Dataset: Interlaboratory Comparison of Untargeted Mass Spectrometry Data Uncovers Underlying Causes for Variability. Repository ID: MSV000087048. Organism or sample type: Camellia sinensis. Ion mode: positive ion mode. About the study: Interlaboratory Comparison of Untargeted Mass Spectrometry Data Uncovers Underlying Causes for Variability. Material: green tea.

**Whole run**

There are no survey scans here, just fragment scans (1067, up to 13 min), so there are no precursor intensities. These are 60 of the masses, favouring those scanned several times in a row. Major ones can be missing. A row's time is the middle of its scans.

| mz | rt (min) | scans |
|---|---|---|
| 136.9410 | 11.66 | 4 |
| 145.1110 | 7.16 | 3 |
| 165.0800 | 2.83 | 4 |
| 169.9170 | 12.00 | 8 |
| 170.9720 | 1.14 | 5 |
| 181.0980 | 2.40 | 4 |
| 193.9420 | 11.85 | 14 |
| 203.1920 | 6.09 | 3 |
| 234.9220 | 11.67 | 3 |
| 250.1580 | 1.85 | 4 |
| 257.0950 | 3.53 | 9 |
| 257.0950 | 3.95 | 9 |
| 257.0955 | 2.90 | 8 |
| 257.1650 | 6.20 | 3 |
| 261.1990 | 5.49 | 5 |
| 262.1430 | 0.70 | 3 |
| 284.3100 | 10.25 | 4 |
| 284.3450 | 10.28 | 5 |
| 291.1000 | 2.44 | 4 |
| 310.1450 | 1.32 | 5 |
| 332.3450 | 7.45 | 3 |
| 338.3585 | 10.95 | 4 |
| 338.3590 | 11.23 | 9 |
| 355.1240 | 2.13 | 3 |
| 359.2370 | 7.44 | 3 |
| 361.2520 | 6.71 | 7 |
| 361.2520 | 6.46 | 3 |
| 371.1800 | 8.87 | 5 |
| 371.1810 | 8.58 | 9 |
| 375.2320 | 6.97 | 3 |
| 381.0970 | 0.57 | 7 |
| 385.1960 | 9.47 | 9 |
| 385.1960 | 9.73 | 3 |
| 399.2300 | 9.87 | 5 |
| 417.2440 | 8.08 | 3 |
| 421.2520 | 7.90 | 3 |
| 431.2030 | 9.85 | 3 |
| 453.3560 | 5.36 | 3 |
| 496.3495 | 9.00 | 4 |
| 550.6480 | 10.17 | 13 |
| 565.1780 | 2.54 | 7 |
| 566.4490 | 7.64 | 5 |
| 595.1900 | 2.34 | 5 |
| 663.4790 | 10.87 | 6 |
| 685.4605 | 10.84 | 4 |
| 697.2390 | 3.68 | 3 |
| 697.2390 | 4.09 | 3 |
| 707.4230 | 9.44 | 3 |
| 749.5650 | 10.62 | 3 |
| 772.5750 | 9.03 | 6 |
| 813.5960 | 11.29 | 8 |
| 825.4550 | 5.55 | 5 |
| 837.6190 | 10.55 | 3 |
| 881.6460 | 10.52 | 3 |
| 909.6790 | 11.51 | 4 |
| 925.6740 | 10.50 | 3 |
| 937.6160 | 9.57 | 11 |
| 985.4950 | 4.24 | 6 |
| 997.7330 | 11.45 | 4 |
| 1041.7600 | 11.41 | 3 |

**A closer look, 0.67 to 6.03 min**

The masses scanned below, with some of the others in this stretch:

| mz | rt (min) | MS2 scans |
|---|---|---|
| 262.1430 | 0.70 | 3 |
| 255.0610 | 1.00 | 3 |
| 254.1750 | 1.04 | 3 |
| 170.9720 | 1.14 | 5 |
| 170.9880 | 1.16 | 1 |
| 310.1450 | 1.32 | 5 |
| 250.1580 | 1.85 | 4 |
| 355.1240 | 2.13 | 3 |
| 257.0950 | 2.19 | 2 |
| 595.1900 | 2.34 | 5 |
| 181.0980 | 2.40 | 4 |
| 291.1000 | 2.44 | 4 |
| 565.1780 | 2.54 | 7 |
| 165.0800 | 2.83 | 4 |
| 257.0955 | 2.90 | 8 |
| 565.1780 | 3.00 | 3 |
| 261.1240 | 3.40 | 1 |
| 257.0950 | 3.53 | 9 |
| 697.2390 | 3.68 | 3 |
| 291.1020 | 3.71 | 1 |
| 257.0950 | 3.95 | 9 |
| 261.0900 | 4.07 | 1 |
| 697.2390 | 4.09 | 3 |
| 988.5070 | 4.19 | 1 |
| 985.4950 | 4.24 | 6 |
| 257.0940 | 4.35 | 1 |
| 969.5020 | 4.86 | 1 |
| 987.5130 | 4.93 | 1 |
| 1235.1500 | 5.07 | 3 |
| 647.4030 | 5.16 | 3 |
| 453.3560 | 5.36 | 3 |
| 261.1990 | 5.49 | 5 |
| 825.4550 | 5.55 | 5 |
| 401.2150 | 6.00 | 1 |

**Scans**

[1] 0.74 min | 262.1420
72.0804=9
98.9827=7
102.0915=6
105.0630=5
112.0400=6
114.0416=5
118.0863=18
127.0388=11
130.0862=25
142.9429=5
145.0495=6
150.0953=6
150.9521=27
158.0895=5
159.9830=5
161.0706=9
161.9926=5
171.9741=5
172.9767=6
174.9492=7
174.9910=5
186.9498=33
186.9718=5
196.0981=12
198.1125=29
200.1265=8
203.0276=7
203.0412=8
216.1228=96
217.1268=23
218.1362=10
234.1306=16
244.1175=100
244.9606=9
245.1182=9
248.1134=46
Best ion formula, uncertain: C10H20N3O5+. This scan alone may not settle the call.

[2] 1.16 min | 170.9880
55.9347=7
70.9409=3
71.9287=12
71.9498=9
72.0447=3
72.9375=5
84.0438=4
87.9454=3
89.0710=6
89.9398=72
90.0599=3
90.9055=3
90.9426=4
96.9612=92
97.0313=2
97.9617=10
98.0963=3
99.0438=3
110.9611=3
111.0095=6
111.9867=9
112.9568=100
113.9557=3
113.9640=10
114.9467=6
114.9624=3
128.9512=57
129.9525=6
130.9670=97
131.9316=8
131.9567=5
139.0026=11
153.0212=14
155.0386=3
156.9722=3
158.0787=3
Reads as inorganic or metal-containing ion.

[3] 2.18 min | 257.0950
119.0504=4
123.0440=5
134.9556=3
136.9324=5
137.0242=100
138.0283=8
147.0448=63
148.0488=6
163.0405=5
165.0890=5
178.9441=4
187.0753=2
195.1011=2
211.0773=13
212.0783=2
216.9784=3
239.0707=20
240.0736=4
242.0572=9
Probably not a sample metabolite as such: calcium adduct ion, CaC11H18N2ONa+.

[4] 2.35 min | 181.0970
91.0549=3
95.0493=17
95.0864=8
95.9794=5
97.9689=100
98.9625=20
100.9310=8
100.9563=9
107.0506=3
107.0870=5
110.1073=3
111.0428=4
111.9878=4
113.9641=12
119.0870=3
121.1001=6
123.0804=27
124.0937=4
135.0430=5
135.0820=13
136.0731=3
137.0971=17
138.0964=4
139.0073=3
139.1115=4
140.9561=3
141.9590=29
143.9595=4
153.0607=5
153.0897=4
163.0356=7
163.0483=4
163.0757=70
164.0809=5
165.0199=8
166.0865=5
Best ion formula, uncertain: C9H13N2O2+. The call may need more than this one scan. Much of the strong signal is not assigned to this ion.

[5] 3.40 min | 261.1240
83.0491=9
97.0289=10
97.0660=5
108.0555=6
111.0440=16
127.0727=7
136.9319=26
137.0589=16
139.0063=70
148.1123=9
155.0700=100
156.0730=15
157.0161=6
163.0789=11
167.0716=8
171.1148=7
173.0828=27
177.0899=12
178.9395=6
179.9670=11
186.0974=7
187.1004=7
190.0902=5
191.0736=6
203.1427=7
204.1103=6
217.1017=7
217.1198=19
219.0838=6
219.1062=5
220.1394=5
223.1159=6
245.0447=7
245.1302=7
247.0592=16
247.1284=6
Best ion formula, uncertain: C14H17N2O3+.
Fragment ions:
83.0491: C5H7O+
97.0289: C5H5O2+
97.0660: C6H9O+
111.0440: C6H7O2+
137.0589: C8H9O2+
148.1123: C10H14N+
155.0700: C8H11O3+
167.0716: C9H11O3+ (C5H6N2 lost)
177.0899: C11H13O2+ (C3H4N2O lost)

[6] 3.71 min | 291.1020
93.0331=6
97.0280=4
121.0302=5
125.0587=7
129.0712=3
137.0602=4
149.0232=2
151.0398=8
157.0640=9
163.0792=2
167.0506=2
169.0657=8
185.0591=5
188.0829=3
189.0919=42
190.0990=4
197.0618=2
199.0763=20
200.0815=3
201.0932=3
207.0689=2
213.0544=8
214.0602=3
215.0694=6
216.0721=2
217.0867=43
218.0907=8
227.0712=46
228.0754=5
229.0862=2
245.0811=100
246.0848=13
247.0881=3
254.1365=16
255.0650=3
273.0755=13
Probably not a sample metabolite as such: calcium adduct ion, CaC13H19N2O3+.

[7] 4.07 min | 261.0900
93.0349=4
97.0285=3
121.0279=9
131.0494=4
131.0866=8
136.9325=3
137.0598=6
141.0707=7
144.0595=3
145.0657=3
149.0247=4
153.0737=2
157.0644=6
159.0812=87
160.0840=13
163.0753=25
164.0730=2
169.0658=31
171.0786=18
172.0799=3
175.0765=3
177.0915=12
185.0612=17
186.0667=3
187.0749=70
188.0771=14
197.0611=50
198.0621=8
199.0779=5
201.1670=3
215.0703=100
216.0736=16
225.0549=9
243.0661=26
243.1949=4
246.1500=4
Probably not a sample metabolite as such: calcium adduct ion, CaC12H17N2O2+.

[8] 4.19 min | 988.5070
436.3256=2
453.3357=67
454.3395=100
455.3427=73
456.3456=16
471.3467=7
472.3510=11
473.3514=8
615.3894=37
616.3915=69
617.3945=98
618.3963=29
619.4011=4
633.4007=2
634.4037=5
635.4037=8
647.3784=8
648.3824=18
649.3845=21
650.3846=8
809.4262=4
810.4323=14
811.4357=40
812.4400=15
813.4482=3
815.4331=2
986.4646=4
Best ion formula, uncertain: C48H78NO20+.
Fragment ions:
453.3357: C30H45O3+
454.3395: C22H48NO8+
471.3467: C30H47O4+
616.3915: C28H58NO13+
617.3945: C32H57O11+
634.4037: C28H60NO14+
635.4037: C32H59O12+
648.3824: C28H58NO15+
649.3845: C32H57O13+
650.3846: C35H56NO10+
811.4357: C38H67O18+

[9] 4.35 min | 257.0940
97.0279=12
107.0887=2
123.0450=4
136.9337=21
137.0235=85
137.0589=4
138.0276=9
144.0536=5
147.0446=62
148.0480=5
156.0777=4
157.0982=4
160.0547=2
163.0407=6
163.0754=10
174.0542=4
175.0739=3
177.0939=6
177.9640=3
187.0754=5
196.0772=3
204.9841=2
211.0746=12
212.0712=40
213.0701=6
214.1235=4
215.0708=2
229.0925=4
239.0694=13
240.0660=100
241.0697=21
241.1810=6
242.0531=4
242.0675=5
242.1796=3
Probably not a sample metabolite as such: calcium adduct ion, CaC13H17N2O+.

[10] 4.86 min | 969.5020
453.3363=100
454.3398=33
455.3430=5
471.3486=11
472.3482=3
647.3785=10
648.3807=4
Best ion formula, uncertain: C49H77O19+. This ion alone may not settle the call.
Fragment ions:
453.3363: C30H45O3+
471.3486: C30H47O4+

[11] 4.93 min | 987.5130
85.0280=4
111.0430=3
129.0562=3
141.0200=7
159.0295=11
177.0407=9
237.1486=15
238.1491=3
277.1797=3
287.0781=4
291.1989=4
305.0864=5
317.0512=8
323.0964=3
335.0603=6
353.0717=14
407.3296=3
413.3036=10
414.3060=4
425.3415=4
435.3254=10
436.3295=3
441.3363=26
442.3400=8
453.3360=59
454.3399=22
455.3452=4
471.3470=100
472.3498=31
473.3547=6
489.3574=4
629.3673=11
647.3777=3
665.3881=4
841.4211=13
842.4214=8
Ion C49H79O20+, likely [M+H]+ of C49H78O20; structure open.
Fragment ions:
159.0295: C6H7O5+
177.0407: C6H9O6+
237.1486: C14H21O3+
287.0781: C12H15O8+
305.0864: C12H17O9+
317.0512: C12H13O10+
335.0603: C12H15O11+
353.0717: C12H17O12+
413.3036: C27H41O3+
435.3254: C30H43O2+
441.3363: C29H45O3+
453.3360: C30H45O3+
471.3470: C30H47O4+
629.3673: C36H53O9+
841.4211: C42H65O17+

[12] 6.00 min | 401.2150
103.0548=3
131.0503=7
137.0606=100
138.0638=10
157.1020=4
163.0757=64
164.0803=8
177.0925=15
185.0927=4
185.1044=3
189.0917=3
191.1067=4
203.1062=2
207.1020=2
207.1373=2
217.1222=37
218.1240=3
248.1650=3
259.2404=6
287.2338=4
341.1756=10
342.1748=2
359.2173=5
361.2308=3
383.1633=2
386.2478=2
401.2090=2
Best ion formula, uncertain: C20H33O8+.
Fragment ions:
131.0503: C9H7O+
137.0606: C8H9O2+
163.0757: C10H11O2+
177.0925: C11H13O2+
217.1222: C14H17O2+

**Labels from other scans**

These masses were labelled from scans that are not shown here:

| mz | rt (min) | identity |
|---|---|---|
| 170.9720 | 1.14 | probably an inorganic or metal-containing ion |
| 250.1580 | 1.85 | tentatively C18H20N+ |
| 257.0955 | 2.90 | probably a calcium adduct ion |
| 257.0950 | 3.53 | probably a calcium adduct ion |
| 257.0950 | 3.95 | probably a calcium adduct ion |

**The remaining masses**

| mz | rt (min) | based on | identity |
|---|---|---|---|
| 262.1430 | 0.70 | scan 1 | tentatively C10H20N3O5+ |
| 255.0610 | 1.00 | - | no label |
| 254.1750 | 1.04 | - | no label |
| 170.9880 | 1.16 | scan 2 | probably an inorganic or metal-containing ion |
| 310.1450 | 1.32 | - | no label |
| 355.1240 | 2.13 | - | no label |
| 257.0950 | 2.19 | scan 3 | probably a calcium adduct ion |
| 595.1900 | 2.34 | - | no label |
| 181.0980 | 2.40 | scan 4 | tentatively C9H13N2O2+ (the spectrum may be mixed) |
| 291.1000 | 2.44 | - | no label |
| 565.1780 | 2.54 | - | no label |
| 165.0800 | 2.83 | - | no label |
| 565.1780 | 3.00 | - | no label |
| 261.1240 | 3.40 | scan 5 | tentatively C14H17N2O3+ |
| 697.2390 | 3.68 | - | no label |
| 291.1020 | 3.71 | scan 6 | probably a calcium adduct ion |
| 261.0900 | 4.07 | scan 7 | probably a calcium adduct ion |
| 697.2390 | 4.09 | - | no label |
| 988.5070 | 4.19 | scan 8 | tentatively C48H78NO20+ |
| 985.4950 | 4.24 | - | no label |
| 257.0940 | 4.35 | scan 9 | probably a calcium adduct ion |
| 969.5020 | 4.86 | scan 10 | tentatively C49H77O19+ |
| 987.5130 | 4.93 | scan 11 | probably C49H78O20 [M+H]+ |
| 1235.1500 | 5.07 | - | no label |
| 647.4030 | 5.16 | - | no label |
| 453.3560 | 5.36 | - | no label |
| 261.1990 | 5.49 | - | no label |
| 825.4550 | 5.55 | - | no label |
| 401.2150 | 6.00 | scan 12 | tentatively C20H33O8+ |